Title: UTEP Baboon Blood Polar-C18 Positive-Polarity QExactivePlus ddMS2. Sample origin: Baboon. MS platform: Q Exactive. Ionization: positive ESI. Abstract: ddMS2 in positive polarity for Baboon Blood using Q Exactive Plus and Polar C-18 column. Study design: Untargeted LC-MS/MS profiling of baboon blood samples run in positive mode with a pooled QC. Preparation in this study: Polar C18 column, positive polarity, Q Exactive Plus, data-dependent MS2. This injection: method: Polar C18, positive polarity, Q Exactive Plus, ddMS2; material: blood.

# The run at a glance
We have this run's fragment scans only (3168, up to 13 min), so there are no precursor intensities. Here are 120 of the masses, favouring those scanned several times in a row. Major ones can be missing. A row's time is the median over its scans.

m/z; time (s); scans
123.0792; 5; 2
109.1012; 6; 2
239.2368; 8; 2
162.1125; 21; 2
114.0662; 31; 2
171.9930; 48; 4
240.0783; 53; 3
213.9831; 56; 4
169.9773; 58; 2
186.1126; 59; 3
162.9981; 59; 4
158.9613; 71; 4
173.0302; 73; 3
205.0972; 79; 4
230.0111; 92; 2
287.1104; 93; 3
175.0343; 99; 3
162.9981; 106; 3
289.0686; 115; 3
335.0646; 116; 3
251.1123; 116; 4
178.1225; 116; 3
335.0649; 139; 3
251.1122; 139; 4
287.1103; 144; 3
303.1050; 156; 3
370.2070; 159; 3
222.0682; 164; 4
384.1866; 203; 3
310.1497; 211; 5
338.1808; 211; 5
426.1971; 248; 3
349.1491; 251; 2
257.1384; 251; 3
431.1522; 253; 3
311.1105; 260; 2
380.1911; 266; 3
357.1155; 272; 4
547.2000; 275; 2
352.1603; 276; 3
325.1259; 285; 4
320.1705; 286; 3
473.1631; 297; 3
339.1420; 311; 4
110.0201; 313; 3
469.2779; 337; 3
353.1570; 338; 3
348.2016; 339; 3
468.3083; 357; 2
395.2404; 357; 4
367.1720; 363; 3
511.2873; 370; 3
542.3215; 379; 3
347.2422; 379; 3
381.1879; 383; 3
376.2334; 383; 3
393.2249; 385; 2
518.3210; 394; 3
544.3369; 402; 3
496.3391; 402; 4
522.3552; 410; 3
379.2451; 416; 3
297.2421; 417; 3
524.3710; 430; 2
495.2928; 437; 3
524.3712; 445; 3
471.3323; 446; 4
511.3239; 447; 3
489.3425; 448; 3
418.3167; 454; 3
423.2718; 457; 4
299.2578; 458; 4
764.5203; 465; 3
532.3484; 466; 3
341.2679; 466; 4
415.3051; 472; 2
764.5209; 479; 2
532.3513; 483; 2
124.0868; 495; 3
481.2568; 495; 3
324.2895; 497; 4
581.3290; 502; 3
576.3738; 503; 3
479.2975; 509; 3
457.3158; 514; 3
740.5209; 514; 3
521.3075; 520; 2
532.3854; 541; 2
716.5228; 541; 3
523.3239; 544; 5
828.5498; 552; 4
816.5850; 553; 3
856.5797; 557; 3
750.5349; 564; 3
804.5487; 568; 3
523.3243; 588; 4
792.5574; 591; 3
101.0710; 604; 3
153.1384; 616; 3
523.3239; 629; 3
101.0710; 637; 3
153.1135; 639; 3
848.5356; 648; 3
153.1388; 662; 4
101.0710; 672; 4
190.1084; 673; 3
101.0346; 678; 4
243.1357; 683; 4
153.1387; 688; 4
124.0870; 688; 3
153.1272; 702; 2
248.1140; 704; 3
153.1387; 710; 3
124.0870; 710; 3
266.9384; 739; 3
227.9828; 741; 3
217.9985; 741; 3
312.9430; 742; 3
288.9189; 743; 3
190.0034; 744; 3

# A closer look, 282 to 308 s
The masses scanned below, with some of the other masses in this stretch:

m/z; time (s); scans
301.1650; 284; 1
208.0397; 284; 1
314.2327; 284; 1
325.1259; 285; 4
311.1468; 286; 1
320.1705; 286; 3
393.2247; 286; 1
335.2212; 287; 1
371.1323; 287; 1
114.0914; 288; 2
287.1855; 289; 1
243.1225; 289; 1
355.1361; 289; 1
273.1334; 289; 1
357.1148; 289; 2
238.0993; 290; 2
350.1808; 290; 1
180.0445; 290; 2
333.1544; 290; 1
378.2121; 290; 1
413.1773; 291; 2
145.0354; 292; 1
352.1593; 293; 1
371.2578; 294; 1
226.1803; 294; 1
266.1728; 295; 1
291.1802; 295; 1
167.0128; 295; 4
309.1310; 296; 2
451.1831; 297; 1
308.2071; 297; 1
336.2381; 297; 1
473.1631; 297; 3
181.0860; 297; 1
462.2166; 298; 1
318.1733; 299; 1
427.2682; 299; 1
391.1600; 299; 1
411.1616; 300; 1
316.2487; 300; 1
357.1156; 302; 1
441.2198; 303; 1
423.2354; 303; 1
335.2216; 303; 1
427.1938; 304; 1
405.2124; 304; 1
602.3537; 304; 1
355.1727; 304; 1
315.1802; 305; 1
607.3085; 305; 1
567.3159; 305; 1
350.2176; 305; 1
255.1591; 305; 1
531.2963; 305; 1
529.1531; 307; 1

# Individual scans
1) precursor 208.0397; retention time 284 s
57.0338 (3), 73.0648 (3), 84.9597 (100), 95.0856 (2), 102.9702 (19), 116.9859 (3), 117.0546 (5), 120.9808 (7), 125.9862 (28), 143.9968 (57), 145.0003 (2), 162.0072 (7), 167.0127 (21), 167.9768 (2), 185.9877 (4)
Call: Probably not a sample metabolite as such: calcium adduct ion, CaC7H10N3O2+.

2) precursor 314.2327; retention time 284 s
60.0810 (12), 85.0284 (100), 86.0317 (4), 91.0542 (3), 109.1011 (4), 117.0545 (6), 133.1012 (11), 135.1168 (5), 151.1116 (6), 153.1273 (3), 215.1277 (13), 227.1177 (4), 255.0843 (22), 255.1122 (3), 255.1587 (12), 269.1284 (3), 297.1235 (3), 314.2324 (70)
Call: Lipid: CAR 10:1 (C17H31NO4, [M+H]+). The chain is known only by its carbons and double bonds.
Peak formulas, by exact mass: 60.0810 C3H10N+; 85.0284 C4H5O2+; 117.0545 C5H9O3+ loss of C12H23NO; 133.1012 C10H13+; 135.1168 C10H15+ loss of C7H17NO4; 151.1116 C10H15O+ loss of C7H17NO3; 215.1277 C11H19O4+ loss of C6H13N; 255.1587 C14H23O4+ loss of C3H9N; 314.2324 C17H32NO4+ precursor

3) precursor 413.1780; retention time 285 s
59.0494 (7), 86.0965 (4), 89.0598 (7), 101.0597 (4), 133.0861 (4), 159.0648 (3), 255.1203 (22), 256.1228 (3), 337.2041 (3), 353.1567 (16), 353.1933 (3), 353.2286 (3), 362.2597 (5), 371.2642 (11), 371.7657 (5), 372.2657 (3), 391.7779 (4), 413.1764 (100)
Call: Neutral losses: C2H4O2 to 353.1567. By mass alone: 133.0861 C6H13O3+, 101.0597 C5H9O2+, 89.0598 C4H9O2+, 86.0965 C5H12N+, 59.0494 C3H7O+. Possible markers: 133.0861 (polyethylene glycol unit), 89.0598 (polyethylene glycol unit).

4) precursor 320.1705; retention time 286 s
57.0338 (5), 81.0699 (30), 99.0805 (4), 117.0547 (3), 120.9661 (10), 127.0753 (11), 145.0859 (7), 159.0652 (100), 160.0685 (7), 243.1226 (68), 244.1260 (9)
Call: Likely formula C14H22O7 ([M+NH4]+, ion C14H26NO7+).
Peak formulas, by exact mass: 57.0338 C3H5O+; 81.0699 C6H9+; 127.0753 C7H11O2+ loss of C7H15NO5; 145.0859 C7H13O3+ loss of C7H13NO4; 159.0652 C7H11O4+ loss of C7H15NO3; 243.1226 C12H19O5+ loss of C2H7NO2

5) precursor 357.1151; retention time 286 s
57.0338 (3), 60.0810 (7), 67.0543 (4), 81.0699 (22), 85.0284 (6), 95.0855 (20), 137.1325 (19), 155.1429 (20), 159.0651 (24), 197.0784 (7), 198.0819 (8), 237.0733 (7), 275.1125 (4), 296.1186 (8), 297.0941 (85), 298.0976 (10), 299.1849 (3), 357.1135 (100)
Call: Likely formula C14H22O9 ([M+Na]+, ion C14H22NaO9+).
Possible structures for C14H22O9 [M+Na]+ (probability): [2-acetyloxy-3-(2,3-diacetyloxypropoxy)propyl] acetate, CC(=O)OCC(COCC(COC(C)=O)OC(C)=O)OC(C)=O: 0.26; CC(=O)OCC(COC(C)=O)OC(COC(C)=O)COC(C)=O: 0.09; CC(=O)OCC(COC(C)=O)OCC(COC(C)=O)OC(C)=O: 0.06; [(2S,3R,4R)-3,4,5-triacetyloxy-2-methoxypentyl] acetate, COC(COC(C)=O)C(OC(C)=O)C(COC(C)=O)OC(C)=O: 0.04; CC(=O)OC(OC(C)=O)C(C)OC(C)C(OC(C)=O)OC(C)=O: 0.03; something else: 0.52
Peak formulas, by exact mass: 67.0543 C5H7+; 81.0699 C6H9+; 85.0284 C4H5O2+; 95.0855 C7H11+; 137.1325 C10H17+; 155.1429 C10H19O+; 159.0651 C7H11O4+ loss of C7H11NaO5; 197.0784 C8H14NaO4+ loss of C6H8O5; 237.0733 C10H14NaO5+ loss of C4H8O4; 275.1125 C12H19O7+ loss of C2H3NaO2; 297.0941 C12H18NaO7+ loss of C2H4O2; 357.1135 C14H22NaO9+ precursor

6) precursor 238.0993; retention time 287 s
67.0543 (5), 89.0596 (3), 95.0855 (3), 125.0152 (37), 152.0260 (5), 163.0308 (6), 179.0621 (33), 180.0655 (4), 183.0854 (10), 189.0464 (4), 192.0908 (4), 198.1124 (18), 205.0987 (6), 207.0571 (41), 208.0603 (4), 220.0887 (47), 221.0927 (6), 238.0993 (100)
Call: [M+H]+ of C13H16ClNO, probably Ketamine, CNC1(c2ccccc2Cl)CCCCC1=O.
Possible structures for C13H16ClNO [M+H]+ (probability): Ketamine, CNC1(c2ccccc2Cl)CCCCC1=O: 0.82; 1-(2-Chloro-N-methylbenzimidoyl)cyclopentanol, CN=C(c1ccccc1Cl)C1(O)CCCC1: 0.05; 1-(2-chlorophenyl)-2-methyliminocyclohexan-1-ol, CN=C1CCCCC1(O)c1ccccc1Cl: 0.04; something else: 0.09
Peak formulas, by exact mass: 67.0543 C5H7+ loss of C8H10ClNO; 95.0855 C7H11+ loss of C6H6ClNO; 125.0152 C7H6Cl+ chlorobenzyl; 152.0260 C8H7ClN+ loss of C5H10O; 163.0308 C10H8Cl+ loss of C3H9NO; 179.0621 C11H12Cl+ loss of C2H5NO; 189.0464 C12H10Cl+; 207.0571 C12H12ClO+ loss of CH5N; 220.0887 C13H15ClN+ loss of H2O; 238.0993 C13H17ClNO+ precursor

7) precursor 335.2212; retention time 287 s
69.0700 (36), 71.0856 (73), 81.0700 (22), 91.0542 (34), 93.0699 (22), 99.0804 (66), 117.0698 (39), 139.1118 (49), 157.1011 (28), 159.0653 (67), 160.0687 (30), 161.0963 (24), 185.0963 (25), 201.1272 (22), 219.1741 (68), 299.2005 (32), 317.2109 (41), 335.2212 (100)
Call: Ion formula C20H31O4+; adduct and structure open.
Peak formulas, by exact mass: 69.0700 C5H9+; 71.0856 C5H11+; 81.0700 C6H9+; 91.0542 C7H7+; 93.0699 C7H9+; 99.0804 C6H11O+; 117.0698 C9H9+; 139.1118 C9H15O+ loss of C11H16O3; 157.1011 C12H13+ loss of C8H18O4; 159.0653 C7H11O4+ loss of C13H20; 161.0963 C11H13O+ loss of C9H18O3; 201.1272 C14H17O+ loss of C6H14O3; 219.1741 C15H23O+ loss of C5H8O3; 299.2005 C20H27O2+ loss of 2 H2O; 317.2109 C20H29O3+ loss of H2O; 335.2212 C20H31O4+ precursor

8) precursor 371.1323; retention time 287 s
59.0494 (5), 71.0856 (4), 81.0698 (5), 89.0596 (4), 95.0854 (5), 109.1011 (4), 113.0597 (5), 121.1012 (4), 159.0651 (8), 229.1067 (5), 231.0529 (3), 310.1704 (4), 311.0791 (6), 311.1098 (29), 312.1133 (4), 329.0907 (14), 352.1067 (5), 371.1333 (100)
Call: By mass alone: 159.0651 C7H11O4+, 121.1012 C9H13+, 113.0597 C6H9O2+, 109.1011 C8H13+, 95.0854 C7H11+, 89.0596 C4H9O2+, 81.0698 C6H9+, 71.0856 C5H11+, 59.0494 C3H7O+.

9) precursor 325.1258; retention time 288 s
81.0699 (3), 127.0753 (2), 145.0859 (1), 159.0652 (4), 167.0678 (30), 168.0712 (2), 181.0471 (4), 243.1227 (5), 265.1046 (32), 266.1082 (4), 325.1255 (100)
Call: Elutes with scan 4, and together they fit one molecule, C14H22O7, as [M+NH4]+ there and [M+Na]+ here. So this ion is probably C14H22NaO7+.
Peak formulas, by exact mass: 81.0699 C6H9+; 127.0753 C7H11O2+ loss of C7H11NaO5; 159.0652 C7H11O4+ loss of C7H11NaO3; 167.0678 C7H12NaO3+ loss of C7H10O4; 181.0471 C7H10NaO4+ loss of C7H12O3; 243.1227 C12H19O5+ loss of C2H3NaO2; 265.1046 C12H18NaO5+ loss of C2H4O2; 325.1255 C14H22NaO7+ precursor

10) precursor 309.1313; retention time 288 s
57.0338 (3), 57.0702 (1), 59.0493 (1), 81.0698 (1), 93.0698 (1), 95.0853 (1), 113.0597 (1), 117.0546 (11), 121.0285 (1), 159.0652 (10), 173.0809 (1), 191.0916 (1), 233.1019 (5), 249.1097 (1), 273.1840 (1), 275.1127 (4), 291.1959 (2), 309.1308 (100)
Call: Ion formula probably C14H22NaO6+. The call may need more than this one scan.
Peak formulas, by exact mass: 57.0338 C3H5O+; 57.0702 C4H9+; 59.0493 C3H7O+; 81.0698 C6H9+; 93.0698 C7H9+; 95.0853 C7H11+; 113.0597 C6H9O2+ loss of C8H13NaO4; 117.0546 C5H9O3+ loss of C9H13NaO3; 121.0285 C7H5O2+; 159.0652 C7H11O4+ loss of C7H11NaO2; 173.0809 C8H13O4+ loss of C6H9NaO2; 191.0916 C8H15O5+ loss of C6H7NaO; 233.1019 C10H17O6+ loss of C4H5Na; 249.1097 C12H18NaO4+ loss of C2H4O2; 309.1308 C14H22NaO6+ precursor

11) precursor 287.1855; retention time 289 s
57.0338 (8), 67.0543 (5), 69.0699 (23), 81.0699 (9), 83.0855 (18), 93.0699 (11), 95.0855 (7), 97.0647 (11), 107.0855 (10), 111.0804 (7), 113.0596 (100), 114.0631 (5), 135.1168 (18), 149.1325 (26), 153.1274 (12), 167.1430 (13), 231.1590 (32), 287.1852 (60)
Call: Likely formula C15H26O5 ([M+H]+, ion C15H27O5+).
Possible structures for C15H26O5 [M+H]+ (probability): 12-(oxiran-2-ylmethoxy)-12-oxododecanoic acid, O=C(O)CCCCCCCCCCC(=O)OCC1CO1: 0.09; O=C1CCCCCCCCCCC(=O)OC(CO)CO1 (in silico): 0.03; something else: 0.88
Peak formulas, by exact mass: 57.0338 C3H5O+; 67.0543 C5H7+; 69.0699 C5H9+; 81.0699 C6H9+; 83.0855 C6H11+; 93.0699 C7H9+ loss of C8H18O5; 95.0855 C7H11+ loss of C8H16O5; 97.0647 C6H9O+ loss of C9H18O4; 107.0855 C8H11+ loss of C7H16O5; 111.0804 C7H11O+ loss of C8H16O4; 113.0596 C6H9O2+ loss of C9H18O3; 135.1168 C10H15+ loss of C5H12O5; 149.1325 C11H17+ loss of C4H10O5; 153.1274 C10H17O+ loss of C5H10O4; 167.1430 C11H19O+ loss of C4H8O4; 231.1590 C12H23O4+ loss of C3H4O; 287.1852 C15H27O5+ precursor

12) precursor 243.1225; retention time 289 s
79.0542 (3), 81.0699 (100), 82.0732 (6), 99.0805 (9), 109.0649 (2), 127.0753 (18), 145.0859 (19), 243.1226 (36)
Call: Ion formula C12H19O5+; adduct and structure open.
Peak formulas, by exact mass: 81.0699 C6H9+ loss of C6H10O5; 99.0805 C6H11O+ loss of C6H8O4; 127.0753 C7H11O2+ loss of C5H8O3; 145.0859 C7H13O3+ loss of C5H6O2; 243.1226 C12H19O5+ precursor

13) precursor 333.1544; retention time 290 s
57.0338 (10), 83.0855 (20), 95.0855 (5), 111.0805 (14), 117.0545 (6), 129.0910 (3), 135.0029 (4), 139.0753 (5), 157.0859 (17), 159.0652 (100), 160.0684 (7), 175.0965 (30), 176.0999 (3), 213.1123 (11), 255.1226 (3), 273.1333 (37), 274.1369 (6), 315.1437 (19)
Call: Ion formula C15H25O8+; adduct and structure open.
Peak formulas, by exact mass: 57.0338 C3H5O+; 83.0855 C6H11+; 95.0855 C7H11+; 111.0805 C7H11O+; 117.0545 C5H9O3+; 139.0753 C8H11O2+ loss of C7H14O6; 157.0859 C8H13O3+ loss of C7H12O5; 159.0652 C7H11O4+ loss of C8H14O4; 175.0965 C8H15O4+ loss of C7H10O4; 213.1123 C11H17O4+ loss of C4H8O4; 273.1333 C13H21O6+ loss of C2H4O2; 315.1437 C15H23O7+ loss of H2O

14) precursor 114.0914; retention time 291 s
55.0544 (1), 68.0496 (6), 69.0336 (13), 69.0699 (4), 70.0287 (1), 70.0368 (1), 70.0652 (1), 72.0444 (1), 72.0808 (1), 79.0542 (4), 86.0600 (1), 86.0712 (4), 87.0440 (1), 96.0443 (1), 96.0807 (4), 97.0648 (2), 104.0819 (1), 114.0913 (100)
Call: Ion formula C6H12NO+; adduct and structure open.
Peak formulas, by exact mass: 68.0496 C4H6N+ loss of C2H6O; 69.0336 C4H5O+ loss of C2H7N; 69.0699 C5H9+ loss of CH3NO; 70.0287 C3H4NO+ loss of C3H8; 70.0652 C4H8N+ loss of C2H4O; 72.0444 C3H6NO+ loss of C3H6; 72.0808 C4H10N+ loss of C2H2O; 79.0542 C6H7+ loss of H2O + NH3; 86.0600 C4H8NO+ loss of C2H4; 96.0807 C6H10N+ loss of H2O; 97.0648 C6H9O+ loss of NH3; 114.0913 C6H12NO+ precursor

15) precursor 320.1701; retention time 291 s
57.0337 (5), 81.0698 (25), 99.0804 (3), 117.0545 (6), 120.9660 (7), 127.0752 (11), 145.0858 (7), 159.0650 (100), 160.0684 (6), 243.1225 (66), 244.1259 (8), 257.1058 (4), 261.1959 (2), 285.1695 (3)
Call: Likely formula C14H22O7 ([M+NH4]+, ion C14H26NO7+).
Peak formulas, by exact mass: 57.0337 C3H5O+; 81.0698 C6H9+; 117.0545 C5H9O3+; 127.0752 C7H11O2+ loss of C7H15NO5; 145.0858 C7H13O3+ loss of C7H13NO4; 159.0650 C7H11O4+ loss of C7H15NO3; 243.1225 C12H19O5+ loss of C2H7NO2

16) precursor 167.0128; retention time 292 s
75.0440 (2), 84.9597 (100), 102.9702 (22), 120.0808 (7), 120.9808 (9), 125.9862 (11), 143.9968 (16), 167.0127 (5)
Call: Likely inorganic or metal-containing ion.

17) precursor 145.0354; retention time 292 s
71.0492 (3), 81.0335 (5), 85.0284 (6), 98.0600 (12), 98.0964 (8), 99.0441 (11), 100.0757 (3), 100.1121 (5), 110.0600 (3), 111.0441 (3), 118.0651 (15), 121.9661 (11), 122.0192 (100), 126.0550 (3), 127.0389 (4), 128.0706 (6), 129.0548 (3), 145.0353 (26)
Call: By mass alone: 99.0441 C5H7O2+, 85.0284 C4H5O2+.

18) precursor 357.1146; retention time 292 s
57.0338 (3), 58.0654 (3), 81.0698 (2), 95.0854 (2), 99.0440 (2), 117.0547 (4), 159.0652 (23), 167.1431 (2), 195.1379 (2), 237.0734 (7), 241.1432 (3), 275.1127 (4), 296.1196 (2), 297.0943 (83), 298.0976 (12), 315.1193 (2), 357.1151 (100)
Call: Likely formula C14H22O9 ([M+Na]+, ion C14H22NaO9+).
Possible structures for C14H22O9 [M+Na]+ (probability): [2-acetyloxy-3-(2,3-diacetyloxypropoxy)propyl] acetate, CC(=O)OCC(COCC(COC(C)=O)OC(C)=O)OC(C)=O: 0.43; CC(=O)OCC(COC(C)=O)OCC(COC(C)=O)OC(C)=O: 0.13; CC(=O)OCC(COC(C)=O)OC(COC(C)=O)COC(C)=O: 0.09; something else: 0.35
Peak formulas, by exact mass: 117.0547 C5H9O3+; 159.0652 C7H11O4+ loss of C7H11NaO5; 237.0734 C10H14NaO5+ loss of C4H8O4; 275.1127 C12H19O7+ loss of C2H3NaO2; 297.0943 C12H18NaO7+ loss of C2H4O2; 357.1151 C14H22NaO9+ precursor

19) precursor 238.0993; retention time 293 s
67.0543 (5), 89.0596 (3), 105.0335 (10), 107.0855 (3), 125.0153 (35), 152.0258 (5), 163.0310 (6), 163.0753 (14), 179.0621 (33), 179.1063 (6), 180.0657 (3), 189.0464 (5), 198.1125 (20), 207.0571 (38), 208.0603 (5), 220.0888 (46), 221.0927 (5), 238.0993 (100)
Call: [M+H]+ of C13H16ClNO, probably Ketamine, CNC1(c2ccccc2Cl)CCCCC1=O. Class: Benzene and substituted derivatives.
Possible structures for C13H16ClNO [M+H]+ (probability): Ketamine, CNC1(c2ccccc2Cl)CCCCC1=O: 0.81; 1-(2-Chloro-N-methylbenzimidoyl)cyclopentanol, CN=C(c1ccccc1Cl)C1(O)CCCC1: 0.05; 1-(2-chlorophenyl)-2-methyliminocyclohexan-1-ol, CN=C1CCCCC1(O)c1ccccc1Cl: 0.04; something else: 0.10
Peak formulas, by exact mass: 67.0543 C5H7+ loss of C8H10ClNO; 105.0335 C7H5O+ loss of C6H12ClN; 107.0855 C8H11+ loss of C5H6ClNO; 125.0153 C7H6Cl+ chlorobenzyl; 152.0258 C8H7ClN+ loss of C5H10O; 163.0310 C10H8Cl+ loss of C3H9NO; 179.0621 C11H12Cl+ loss of C2H5NO; 189.0464 C12H10Cl+; 207.0571 C12H12ClO+ loss of CH5N; 220.0888 C13H15ClN+ loss of H2O; 238.0993 C13H17ClNO+ precursor

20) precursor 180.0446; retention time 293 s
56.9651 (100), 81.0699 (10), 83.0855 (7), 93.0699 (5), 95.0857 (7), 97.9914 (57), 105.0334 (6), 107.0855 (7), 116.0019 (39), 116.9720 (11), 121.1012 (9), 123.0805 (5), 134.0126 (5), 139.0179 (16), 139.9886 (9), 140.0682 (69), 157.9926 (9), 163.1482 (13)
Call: Not annotated.

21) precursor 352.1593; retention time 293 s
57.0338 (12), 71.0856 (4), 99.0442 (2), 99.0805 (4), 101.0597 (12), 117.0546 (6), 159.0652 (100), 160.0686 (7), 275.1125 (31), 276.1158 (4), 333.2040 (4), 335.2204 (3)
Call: Appears at about the same time as scan 5, and together they fit one molecule, C14H22O9, as [M+Na]+ there and [M+NH4]+ here. So this ion is probably C14H26NO9+.
Possible structures for C14H22O9 [M+NH4]+ (probability): [2-acetyloxy-3-(2,3-diacetyloxypropoxy)propyl] acetate, CC(=O)OCC(COCC(COC(C)=O)OC(C)=O)OC(C)=O: 0.45; CC(=O)OCC(COC(C)=O)OC(COC(C)=O)COC(C)=O: 0.13; CC(=O)OCC(COC(C)=O)OCC(COC(C)=O)OC(C)=O: 0.09; something else: 0.33
Peak formulas, by exact mass: 57.0338 C3H5O+; 71.0856 C5H11+; 99.0805 C6H11O+; 101.0597 C5H9O2+; 117.0546 C5H9O3+; 159.0652 C7H11O4+ loss of C7H15NO5; 275.1125 C12H19O7+ loss of C2H7NO2

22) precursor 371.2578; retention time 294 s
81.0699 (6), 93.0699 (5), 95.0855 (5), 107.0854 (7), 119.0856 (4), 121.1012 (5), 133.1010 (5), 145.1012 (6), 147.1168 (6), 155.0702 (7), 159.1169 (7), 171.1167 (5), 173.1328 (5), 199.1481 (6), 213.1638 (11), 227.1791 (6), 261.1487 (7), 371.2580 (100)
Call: Level 3: related to the [M+H-2H2O]+ ion of a known compound, CC(CC(O)C(=O)O)C1CCC2C3C(O)CC4CC(O)CCC4(C)C3CCC12C, with -H2 (-2.0157 Da). Ion formula C24H35O3+. The link is tentative.
Peak formulas, by exact mass: 93.0699 C7H9+; 95.0855 C7H11+; 107.0854 C8H11+; 119.0856 C9H11+; 121.1012 C9H13+; 133.1010 C10H13+; 145.1012 C11H13+; 147.1168 C11H15+; 155.0702 C8H11O3+; 159.1169 C12H15+; 171.1167 C13H15+; 173.1328 C13H17+ loss of C11H18O3; 199.1481 C15H19+ loss of C9H16O3; 213.1638 C16H21+ loss of C8H14O3; 227.1791 C17H23+ loss of C7H12O3; 261.1487 C16H21O3+ loss of C8H14; 371.2580 C24H35O3+ precursor

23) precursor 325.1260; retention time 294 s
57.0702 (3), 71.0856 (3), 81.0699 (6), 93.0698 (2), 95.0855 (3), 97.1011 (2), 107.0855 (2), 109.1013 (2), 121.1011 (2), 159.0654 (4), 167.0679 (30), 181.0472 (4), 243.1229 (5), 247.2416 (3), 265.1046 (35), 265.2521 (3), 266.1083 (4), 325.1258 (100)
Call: Appears at about the same time as scan 4, and the two masses fit one molecule, C14H22O7, as [M+NH4]+ there and [M+Na]+ here. That would make the ion C14H22NaO7+.
Peak formulas, by exact mass: 57.0702 C4H9+; 71.0856 C5H11+; 81.0699 C6H9+; 93.0698 C7H9+; 95.0855 C7H11+; 97.1011 C7H13+; 107.0855 C8H11+; 109.1013 C8H13+; 121.1011 C9H13+; 159.0654 C7H11O4+ loss of C7H11NaO3; 167.0679 C7H12NaO3+ loss of C7H10O4; 181.0472 C7H10NaO4+ loss of C7H12O3; 243.1229 C12H19O5+ loss of C2H3NaO2; 265.1046 C12H18NaO5+ loss of C2H4O2; 325.1258 C14H22NaO7+ precursor

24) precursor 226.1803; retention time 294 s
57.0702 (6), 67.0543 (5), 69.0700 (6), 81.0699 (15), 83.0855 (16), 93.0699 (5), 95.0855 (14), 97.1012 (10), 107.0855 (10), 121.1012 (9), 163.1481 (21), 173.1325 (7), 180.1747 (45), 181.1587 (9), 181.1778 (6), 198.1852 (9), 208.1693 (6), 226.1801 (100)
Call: Ion formula C13H24NO2+; adduct and structure open.
Possible structures (probability): 13-amino-13-oxotridecanoic acid, NC(=O)CCCCCCCCCCCC(=O)O as [M+H-H2O]+ (in silico): 0.09; azacyclotetradecane-2,14-dione, O=C1CCCCCCCCCCCC(=O)N1 as [M+H]+: 0.03; 12-(methylamino)-12-oxododecanoic acid, CNC(=O)CCCCCCCCCCC(=O)O as [M+H-H2O]+: 0.03; something else: 0.85
Peak formulas, by exact mass: 57.0702 C4H9+ loss of C9H15NO2; 67.0543 C5H7+ loss of C8H17NO2; 69.0700 C5H9+ loss of C8H15NO2; 81.0699 C6H9+ loss of C7H15NO2; 83.0855 C6H11+ loss of C7H13NO2; 93.0699 C7H9+ loss of C6H15NO2; 95.0855 C7H11+ loss of C6H13NO2; 97.1012 C7H13+ loss of C6H11NO2; 107.0855 C8H11+ loss of C5H13NO2; 121.1012 C9H13+ loss of C4H11NO2; 163.1481 C12H19+ loss of CH5NO2; 173.1325 C13H17+ loss of 2 H2O + NH3; 180.1747 C12H22N+ loss of CH2O2; 181.1587 C12H21O+ loss of CH3NO; 198.1852 C12H24NO+ loss of CO; 208.1693 C13H22NO+ loss of H2O; 226.1801 C13H24NO2+ precursor

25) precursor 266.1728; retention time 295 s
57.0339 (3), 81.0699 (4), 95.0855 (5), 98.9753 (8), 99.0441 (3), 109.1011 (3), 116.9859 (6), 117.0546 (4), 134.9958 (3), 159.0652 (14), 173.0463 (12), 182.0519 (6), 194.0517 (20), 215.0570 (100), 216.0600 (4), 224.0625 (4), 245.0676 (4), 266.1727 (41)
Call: Ion formula C13H25NNaO3+; adduct and structure open. This ion alone may not settle the call. Some main peaks are unassigned, so the spectrum may be mixed.

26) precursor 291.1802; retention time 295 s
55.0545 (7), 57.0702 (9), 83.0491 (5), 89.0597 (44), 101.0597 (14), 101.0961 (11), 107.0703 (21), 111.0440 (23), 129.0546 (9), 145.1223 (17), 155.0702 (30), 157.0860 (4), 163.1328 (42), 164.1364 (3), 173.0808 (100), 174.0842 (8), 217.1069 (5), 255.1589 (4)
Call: Likely formula C14H26O6 ([M+H]+, ion C14H27O6+).
Possible structures for C14H26O6 [M+H]+ (probability): 6-[2-(2-butoxyethoxy)ethoxy]-6-oxohexanoic acid, CCCCOCCOCCOC(=O)CCCCC(=O)O: 0.46; something else: 0.54
Peak formulas, by exact mass: 55.0545 C4H7+; 57.0702 C4H9+; 83.0491 C5H7O+; 89.0597 C4H9O2+; 101.0597 C5H9O2+ loss of C9H18O4; 101.0961 C6H13O+ loss of C8H14O5; 107.0703 C4H11O3+ loss of C10H16O3; 111.0440 C6H7O2+; 129.0546 C6H9O3+ loss of C8H18O3; 145.1223 C8H17O2+ loss of C6H10O4; 155.0702 C8H11O3+; 157.0860 C8H13O3+ loss of C6H14O3; 163.1328 C8H19O3+ loss of C6H8O3; 173.0808 C8H13O4+ loss of C6H14O2; 217.1069 C10H17O5+ loss of C4H10O

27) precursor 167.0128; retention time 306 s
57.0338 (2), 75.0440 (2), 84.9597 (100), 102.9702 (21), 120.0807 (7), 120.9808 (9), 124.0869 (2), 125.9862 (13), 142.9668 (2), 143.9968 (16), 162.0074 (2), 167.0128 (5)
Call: Likely inorganic or metal-containing ion.

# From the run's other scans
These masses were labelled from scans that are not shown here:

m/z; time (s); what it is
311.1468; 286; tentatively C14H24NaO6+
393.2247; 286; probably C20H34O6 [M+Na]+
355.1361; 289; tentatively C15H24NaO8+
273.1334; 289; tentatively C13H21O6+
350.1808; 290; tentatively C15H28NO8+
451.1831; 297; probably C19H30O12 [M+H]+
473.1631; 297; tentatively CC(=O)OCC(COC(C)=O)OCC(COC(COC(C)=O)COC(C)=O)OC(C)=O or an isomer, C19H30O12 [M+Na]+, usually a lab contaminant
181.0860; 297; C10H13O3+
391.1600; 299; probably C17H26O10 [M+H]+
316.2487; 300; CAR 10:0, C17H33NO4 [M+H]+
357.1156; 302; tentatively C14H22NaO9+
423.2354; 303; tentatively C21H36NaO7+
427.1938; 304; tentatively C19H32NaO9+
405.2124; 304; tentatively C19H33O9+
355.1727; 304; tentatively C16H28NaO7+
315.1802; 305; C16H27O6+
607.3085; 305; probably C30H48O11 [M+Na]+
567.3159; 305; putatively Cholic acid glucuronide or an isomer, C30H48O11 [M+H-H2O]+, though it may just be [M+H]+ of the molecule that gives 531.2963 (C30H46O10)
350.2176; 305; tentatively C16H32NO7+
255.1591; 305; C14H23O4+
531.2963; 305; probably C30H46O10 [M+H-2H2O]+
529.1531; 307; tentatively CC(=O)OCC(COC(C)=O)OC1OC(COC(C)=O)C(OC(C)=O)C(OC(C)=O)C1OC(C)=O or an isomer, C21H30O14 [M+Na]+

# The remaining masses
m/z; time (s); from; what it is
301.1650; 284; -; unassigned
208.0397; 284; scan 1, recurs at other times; probably a calcium adduct ion (perhaps background, or a peak's tail)
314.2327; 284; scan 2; CAR 10:1, C17H31NO4 [M+H]+
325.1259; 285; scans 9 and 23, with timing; probably [M+Na]+ of the molecule that gives 320.1705 (C14H22O7)
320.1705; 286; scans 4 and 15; probably C14H22O7 [M+NH4]+
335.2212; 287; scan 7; C20H31O4+
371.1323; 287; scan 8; unassigned
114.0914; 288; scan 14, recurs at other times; C6H12NO+ (perhaps background, or a peak's tail)
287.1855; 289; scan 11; probably C15H26O5 [M+H]+
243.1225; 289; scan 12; C12H19O5+
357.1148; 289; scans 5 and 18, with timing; probably [M+Na]+ of the molecule that gives 352.1593 (C14H22O9)
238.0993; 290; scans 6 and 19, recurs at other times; likely Ketamine, C13H16ClNO [M+H]+ (perhaps background, or a peak's tail)
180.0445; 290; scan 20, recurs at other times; unassigned (perhaps background, or a peak's tail)
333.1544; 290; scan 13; C15H25O8+
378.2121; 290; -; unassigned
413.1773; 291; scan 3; unassigned
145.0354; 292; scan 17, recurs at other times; unassigned (perhaps background, or a peak's tail)
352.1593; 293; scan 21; probably C14H22O9 [M+NH4]+
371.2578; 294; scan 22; C24H35O3+
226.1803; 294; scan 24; C13H24NO2+
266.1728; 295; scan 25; probably C13H25NNaO3+ (the spectrum may be mixed)
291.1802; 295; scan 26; probably C14H26O6 [M+H]+
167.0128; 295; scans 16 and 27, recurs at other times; probably an inorganic or metal-containing ion (perhaps background, or a peak's tail)
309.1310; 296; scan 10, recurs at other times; tentatively C14H22NaO6+ (perhaps background, or a peak's tail)
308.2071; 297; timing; probably [M+NH4]+ of the molecule that gives 291.1802 (C14H26O6)
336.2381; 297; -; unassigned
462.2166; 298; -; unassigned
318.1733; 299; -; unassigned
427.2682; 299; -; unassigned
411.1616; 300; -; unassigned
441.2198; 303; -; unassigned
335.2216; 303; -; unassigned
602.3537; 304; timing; probably [M+NH4]+ of the molecule that gives 607.3085 (C30H48O11)

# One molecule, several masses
- At 286 s, 2 masses probably come from one molecule, C14H22O7: 320.1705 [M+NH4]+ and 325.1259 [M+Na]+.
- At 293 s, 2 masses probably come from one molecule, C14H22O9: 352.1593 [M+NH4]+ and 357.1148 [M+Na]+.
- At 295 s, 2 masses probably come from one molecule, C14H26O6: 291.1802 [M+H]+ and 308.2071 [M+NH4]+.
- At 305 s, 2 masses probably come from one molecule, C30H48O11: 607.3085 [M+Na]+ and 602.3537 [M+NH4]+.